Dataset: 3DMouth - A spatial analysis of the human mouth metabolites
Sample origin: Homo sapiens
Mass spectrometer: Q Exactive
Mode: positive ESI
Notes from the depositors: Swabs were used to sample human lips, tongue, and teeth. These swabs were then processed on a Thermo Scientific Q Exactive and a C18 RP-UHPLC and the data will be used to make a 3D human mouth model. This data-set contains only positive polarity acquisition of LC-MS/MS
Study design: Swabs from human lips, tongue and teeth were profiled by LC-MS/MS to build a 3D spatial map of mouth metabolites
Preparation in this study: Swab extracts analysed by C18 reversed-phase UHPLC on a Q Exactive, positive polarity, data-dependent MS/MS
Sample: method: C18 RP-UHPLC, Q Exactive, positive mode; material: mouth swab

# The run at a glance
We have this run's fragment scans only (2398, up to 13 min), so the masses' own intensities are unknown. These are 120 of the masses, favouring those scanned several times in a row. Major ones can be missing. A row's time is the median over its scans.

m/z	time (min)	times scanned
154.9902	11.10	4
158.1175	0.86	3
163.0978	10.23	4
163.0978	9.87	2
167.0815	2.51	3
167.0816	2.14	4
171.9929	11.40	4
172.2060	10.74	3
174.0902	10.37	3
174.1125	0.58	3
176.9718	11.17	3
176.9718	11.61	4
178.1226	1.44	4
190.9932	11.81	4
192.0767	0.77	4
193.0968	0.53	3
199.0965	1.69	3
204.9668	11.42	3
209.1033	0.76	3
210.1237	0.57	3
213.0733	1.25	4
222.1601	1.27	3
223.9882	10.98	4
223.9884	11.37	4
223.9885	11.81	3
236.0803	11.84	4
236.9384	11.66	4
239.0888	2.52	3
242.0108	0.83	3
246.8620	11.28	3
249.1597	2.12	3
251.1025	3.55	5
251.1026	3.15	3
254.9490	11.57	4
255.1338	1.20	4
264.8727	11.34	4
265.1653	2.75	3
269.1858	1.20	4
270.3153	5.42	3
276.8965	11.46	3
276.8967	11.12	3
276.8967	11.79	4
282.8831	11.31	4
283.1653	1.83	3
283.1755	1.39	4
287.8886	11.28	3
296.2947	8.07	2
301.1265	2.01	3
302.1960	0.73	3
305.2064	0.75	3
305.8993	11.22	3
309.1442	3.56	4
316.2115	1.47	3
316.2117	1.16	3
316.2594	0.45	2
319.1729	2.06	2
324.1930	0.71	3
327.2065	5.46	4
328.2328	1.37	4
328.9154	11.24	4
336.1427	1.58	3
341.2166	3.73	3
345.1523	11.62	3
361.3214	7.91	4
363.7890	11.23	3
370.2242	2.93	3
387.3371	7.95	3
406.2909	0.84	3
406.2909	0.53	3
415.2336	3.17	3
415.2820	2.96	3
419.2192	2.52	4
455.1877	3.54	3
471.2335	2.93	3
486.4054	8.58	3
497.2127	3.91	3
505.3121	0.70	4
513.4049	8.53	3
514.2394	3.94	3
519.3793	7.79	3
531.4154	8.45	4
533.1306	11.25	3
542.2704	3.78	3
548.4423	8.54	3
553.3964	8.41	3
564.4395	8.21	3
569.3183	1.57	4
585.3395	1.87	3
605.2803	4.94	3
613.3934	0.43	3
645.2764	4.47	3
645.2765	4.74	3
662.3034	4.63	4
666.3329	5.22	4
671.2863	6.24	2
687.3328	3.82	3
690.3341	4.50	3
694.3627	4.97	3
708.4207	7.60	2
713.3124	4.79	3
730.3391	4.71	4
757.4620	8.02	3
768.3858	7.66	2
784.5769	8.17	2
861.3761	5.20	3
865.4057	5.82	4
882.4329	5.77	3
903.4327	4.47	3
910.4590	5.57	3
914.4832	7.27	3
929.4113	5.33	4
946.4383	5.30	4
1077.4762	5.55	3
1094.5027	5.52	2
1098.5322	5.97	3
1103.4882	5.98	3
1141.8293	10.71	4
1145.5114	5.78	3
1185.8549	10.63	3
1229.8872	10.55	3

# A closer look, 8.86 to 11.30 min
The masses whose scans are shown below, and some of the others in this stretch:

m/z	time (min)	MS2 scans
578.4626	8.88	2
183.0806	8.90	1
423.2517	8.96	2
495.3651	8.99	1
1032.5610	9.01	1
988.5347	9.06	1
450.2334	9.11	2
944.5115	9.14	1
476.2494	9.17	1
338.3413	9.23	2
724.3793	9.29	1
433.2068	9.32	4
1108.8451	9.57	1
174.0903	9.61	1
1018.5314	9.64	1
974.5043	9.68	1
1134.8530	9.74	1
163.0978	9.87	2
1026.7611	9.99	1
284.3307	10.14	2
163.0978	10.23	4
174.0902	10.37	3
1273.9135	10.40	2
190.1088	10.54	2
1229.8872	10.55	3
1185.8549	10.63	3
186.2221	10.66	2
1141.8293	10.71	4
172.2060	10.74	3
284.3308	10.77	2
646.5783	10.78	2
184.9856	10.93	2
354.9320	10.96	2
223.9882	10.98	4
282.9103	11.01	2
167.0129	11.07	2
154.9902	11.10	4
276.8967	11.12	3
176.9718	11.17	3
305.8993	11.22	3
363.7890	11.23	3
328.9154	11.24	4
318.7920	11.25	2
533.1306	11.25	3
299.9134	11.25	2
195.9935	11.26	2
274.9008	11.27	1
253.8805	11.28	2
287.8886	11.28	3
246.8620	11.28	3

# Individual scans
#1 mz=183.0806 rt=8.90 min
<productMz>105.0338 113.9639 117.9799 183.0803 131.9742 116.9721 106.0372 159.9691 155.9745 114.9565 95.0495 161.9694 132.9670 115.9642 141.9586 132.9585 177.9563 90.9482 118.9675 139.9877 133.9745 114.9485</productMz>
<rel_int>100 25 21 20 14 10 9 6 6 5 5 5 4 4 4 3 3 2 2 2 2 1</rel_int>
[M+H]+ of C13H10O, probably Benzophenone, O=C(c1ccccc1)c1ccccc1. Confidence 0.76.
Structure candidates for C13H10O [M+H]+, most likely first: Benzophenone, O=C(c1ccccc1)c1ccccc1, p=0.76; none of these, p=0.24
Annotated peaks: 95.0495 C6H7O+; 105.0338 C7H5O+ benzoyl; 183.0803 C13H11O+ (precursor)

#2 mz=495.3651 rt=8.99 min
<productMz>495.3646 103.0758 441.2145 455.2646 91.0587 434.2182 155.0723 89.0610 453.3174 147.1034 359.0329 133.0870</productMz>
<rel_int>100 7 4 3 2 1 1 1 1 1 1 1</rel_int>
Tentatively CCCCCCCCC=CCCCCCCCC(=O)OCCOCCOCCOCCOC or a related isomer (C27H52O6, [M+Na]+). This ion alone may not settle the call. Confidence 0.59.
Annotated peaks: 103.0758 C5H11O2+; 147.1034 C7H15O3+; 453.3174 C24H46NaO6+; 495.3646 C27H52NaO6+ (precursor)

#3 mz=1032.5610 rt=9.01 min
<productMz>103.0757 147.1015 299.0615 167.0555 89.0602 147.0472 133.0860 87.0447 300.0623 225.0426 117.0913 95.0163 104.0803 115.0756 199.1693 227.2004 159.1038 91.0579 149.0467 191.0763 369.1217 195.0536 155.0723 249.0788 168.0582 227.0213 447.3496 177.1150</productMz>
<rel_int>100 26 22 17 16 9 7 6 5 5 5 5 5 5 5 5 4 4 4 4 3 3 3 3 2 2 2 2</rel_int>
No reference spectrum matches. No confident formula. By mass alone: 89.0602 C4H9O2+, 87.0447 C4H7O2+.

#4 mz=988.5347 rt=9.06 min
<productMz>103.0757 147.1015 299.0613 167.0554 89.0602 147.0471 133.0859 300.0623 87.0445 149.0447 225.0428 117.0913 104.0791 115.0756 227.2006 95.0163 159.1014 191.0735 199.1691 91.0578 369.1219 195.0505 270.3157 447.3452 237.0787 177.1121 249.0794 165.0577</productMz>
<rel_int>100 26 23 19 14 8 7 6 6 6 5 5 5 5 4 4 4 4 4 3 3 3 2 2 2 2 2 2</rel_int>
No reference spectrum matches. No confident formula. By mass alone: 89.0602 C4H9O2+, 87.0445 C4H7O2+.

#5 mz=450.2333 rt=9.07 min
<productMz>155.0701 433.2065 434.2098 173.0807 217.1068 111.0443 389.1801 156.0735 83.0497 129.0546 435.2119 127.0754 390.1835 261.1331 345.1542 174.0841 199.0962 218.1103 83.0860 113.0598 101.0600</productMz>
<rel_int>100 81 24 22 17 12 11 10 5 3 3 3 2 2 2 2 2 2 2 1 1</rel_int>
[M+NH4]+ of C20H32O10, probably 1,4,7,14,17,20-hexaoxacyclohexacosane-8,13,21,26-tetrone, O=C1CCCCC(=O)OCCOCCOC(=O)CCCCC(=O)OCCOCCO1. Confidence 0.74.
Structure candidates for C20H32O10 [M+NH4]+, most likely first: 1,4,7,14,17,20-hexaoxacyclohexacosane-8,13,21,26-tetrone, O=C1CCCCC(=O)OCCOCCOC(=O)CCCCC(=O)OCCOCCO1, p=0.74; none of these, p=0.26
Annotated peaks: 83.0497 C5H7O+; 111.0443 C6H7O2+; 217.1068 C10H17O5+; 389.1801 C18H29O9+; 433.2065 C20H33O10+

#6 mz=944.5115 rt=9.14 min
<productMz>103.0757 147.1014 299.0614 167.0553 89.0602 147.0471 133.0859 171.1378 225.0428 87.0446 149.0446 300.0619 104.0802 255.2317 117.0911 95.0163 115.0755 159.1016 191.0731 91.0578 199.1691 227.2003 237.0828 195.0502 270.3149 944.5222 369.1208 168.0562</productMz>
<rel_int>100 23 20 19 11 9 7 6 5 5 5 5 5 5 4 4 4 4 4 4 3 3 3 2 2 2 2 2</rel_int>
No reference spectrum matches. No confident formula. By mass alone: 89.0602 C4H9O2+, 87.0446 C4H7O2+.

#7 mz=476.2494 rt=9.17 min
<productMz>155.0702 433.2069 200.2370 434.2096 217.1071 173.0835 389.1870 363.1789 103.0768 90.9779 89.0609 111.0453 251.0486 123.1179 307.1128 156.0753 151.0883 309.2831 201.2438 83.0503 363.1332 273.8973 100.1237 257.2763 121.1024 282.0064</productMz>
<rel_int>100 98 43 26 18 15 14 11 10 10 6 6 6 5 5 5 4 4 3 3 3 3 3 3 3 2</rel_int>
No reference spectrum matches. No confident formula. By mass alone: 123.1179 C9H15+, 89.0609 C4H9O2+.

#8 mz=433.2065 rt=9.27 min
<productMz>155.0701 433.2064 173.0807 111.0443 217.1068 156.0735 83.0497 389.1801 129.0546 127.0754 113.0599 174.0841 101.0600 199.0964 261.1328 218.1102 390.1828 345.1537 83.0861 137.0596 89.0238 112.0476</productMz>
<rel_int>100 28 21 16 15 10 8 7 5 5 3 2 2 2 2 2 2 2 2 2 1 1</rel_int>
Tentatively 1,4,7,14,17,20-hexaoxacyclohexacosane-8,13,21,26-tetrone, O=C1CCCCC(=O)OCCOCCOC(=O)CCCCC(=O)OCCOCCO1 (C20H32O10, [M+H]+). Confidence 0.67. Likely class: Carboxylic acids and derivatives.
Structure candidates for C20H32O10 [M+H]+, most likely first: 1,4,7,14,17,20-hexaoxacyclohexacosane-8,13,21,26-tetrone, O=C1CCCCC(=O)OCCOCCOC(=O)CCCCC(=O)OCCOCCO1, p=0.67; none of these, p=0.33
Annotated peaks: 83.0497 C5H7O+; 111.0443 C6H7O2+; 127.0754 C7H11O2+; 129.0546 C6H9O3+; 217.1068 C10H17O5+; 389.1801 C18H29O9+; 433.2064 C20H33O10+ (precursor)

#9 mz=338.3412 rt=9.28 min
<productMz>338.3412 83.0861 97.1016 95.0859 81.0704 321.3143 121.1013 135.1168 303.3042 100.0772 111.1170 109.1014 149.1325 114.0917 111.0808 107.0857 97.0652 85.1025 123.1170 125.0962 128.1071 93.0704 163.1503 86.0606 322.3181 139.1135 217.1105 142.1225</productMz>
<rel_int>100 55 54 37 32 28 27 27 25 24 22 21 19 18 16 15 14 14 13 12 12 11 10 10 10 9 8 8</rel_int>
C22H44NO+; most likely C22H43NO as [M+H]+. No structure assigned. Confidence 0.97. Likely class: Fatty Acyls.
Annotated peaks: 81.0704 C6H9+; 83.0861 C6H11+; 85.1025 C6H13+; 86.0606 C4H8NO+; 93.0704 C7H9+; 95.0859 C7H11+; 97.0652 C6H9O+; 97.1016 C7H13+; 100.0772 C5H10NO+; 107.0857 C8H11+; 109.1014 C8H13+; 111.0808 C7H11O+; 111.1170 C8H15+; 114.0917 C6H12NO+; 121.1013 C9H13+; 123.1170 C9H15+; 125.0962 C8H13O+; 128.1071 C7H14NO+; 135.1168 C10H15+; 139.1135 C9H15O+; 142.1225 C8H16NO+; 149.1325 C11H17+; 163.1503 C12H19+; 303.3042 C22H39+; 321.3143 C22H41O+; 338.3412 C22H44NO+ (precursor)

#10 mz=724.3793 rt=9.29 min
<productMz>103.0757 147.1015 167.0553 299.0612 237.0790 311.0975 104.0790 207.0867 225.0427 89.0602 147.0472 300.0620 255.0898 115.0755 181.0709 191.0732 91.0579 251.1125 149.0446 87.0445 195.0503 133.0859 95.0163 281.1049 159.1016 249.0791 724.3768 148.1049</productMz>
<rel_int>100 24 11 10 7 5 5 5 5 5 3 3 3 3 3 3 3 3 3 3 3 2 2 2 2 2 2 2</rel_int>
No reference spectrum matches. Ranked ion formulas (unconfirmed): C30H62NO16S+ 0.47.

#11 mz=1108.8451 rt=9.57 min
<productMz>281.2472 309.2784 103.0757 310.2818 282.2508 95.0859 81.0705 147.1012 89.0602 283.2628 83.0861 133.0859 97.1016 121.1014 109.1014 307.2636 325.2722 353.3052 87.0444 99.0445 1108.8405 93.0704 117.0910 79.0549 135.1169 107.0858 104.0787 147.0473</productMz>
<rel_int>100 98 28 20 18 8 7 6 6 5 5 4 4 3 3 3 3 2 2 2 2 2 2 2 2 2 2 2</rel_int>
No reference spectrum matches. No confident formula. By mass alone: 89.0602 C4H9O2+, 83.0861 C6H11+.

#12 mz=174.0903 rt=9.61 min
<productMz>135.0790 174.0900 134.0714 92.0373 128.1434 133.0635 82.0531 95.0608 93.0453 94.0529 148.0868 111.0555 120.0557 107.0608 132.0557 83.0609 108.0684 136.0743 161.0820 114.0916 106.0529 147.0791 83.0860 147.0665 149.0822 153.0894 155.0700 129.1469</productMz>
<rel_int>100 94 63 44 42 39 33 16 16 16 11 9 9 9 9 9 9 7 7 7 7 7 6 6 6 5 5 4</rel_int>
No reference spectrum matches. No confident formula. By mass alone: 83.0860 C6H11+.

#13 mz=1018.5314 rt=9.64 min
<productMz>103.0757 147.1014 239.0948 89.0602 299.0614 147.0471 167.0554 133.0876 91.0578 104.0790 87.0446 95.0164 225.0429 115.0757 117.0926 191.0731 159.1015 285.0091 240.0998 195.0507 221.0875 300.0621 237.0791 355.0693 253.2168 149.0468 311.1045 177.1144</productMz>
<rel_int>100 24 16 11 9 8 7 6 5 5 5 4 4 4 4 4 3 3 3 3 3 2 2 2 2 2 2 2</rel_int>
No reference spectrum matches. No confident formula. By mass alone: 89.0602 C4H9O2+, 87.0446 C4H7O2+.

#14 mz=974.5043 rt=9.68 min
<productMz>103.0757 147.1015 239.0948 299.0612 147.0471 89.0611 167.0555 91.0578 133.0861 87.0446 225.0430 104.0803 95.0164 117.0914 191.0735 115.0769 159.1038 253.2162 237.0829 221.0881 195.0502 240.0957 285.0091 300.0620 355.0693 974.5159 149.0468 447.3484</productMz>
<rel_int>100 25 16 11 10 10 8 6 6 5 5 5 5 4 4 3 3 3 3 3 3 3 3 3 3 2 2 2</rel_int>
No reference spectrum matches. No confident formula. By mass alone: 89.0611 C4H9O2+, 87.0446 C4H7O2+.

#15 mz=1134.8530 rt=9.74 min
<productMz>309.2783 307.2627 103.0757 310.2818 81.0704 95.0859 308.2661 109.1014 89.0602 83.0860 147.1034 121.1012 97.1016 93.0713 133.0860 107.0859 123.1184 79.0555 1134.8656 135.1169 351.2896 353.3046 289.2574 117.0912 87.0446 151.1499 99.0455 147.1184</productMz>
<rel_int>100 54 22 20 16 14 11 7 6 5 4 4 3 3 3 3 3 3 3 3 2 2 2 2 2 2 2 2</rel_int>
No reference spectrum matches. No confident formula. By mass alone: 89.0602 C4H9O2+, 83.0860 C6H11+.

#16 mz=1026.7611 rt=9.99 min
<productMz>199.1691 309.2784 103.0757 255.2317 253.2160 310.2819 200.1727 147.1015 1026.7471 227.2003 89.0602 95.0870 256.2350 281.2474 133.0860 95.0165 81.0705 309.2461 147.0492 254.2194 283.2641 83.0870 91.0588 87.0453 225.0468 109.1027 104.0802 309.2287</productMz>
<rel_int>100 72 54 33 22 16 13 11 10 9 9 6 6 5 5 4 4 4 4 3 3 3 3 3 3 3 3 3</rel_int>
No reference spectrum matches. No confident formula. By mass alone: 95.0870 C7H11+, 89.0602 C4H9O2+.

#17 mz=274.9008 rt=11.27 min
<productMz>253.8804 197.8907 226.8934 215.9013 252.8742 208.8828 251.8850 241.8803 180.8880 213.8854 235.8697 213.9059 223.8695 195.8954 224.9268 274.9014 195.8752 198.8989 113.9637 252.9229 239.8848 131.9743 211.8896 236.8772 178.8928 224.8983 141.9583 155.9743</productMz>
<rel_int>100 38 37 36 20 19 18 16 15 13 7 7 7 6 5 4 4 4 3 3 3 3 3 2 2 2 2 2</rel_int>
Reads as inorganic or metal-containing ion. Confidence 0.80.

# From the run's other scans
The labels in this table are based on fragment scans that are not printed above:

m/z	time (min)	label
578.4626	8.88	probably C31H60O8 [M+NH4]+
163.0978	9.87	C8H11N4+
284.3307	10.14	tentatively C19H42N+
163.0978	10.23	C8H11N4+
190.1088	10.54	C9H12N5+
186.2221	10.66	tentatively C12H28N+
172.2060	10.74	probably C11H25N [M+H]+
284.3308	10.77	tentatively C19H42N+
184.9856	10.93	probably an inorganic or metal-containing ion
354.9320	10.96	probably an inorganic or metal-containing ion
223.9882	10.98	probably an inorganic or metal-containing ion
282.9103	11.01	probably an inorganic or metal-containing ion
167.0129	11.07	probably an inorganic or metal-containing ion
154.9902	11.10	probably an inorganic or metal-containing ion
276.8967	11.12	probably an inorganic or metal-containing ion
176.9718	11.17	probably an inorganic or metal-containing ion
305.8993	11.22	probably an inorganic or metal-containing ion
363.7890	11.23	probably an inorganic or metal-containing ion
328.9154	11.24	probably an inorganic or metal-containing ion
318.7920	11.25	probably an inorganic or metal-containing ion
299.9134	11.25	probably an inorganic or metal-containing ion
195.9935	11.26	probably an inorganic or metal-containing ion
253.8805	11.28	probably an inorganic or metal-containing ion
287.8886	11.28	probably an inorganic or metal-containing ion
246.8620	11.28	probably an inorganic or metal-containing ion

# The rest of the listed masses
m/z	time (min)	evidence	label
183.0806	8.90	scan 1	likely Benzophenone, C13H10O [M+H]+, usually a lab contaminant
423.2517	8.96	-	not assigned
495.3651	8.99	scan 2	tentatively CCCCCCCCC=CCCCCCCCC(=O)OCCOCCOCCOCCOC or an isomer, C27H52O6 [M+Na]+, usually a lab contaminant
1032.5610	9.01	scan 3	not assigned
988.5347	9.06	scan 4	not assigned
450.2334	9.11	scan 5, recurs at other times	likely 1,4,7,14,17,20-hexaoxacyclohexacosane-8,13,21,26-tetrone, C20H32O10 [M+NH4]+, usually a lab contaminant (perhaps background, or a peak's tail)
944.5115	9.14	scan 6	not assigned
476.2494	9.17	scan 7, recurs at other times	not assigned (perhaps background, or a peak's tail)
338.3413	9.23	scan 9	probably C22H43NO [M+H]+
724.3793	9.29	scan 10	not assigned
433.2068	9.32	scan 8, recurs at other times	tentatively 1,4,7,14,17,20-hexaoxacyclohexacosane-8,13,21,26-tetrone, C20H32O10 [M+H]+, usually a lab contaminant (perhaps background, or a peak's tail)
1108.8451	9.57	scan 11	not assigned
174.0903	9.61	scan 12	not assigned
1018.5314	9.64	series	likely an ethoxylated polymer, in a series 44.026 Da apart in neutral mass
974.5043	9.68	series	likely an ethoxylated polymer, in a series 44.026 Da apart in neutral mass
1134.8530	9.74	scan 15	not assigned
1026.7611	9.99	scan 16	not assigned
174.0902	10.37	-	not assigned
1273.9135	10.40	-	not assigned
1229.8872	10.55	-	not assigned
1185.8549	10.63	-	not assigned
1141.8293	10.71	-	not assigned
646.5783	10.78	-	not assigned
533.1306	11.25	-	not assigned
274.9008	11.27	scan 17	probably an inorganic or metal-containing ion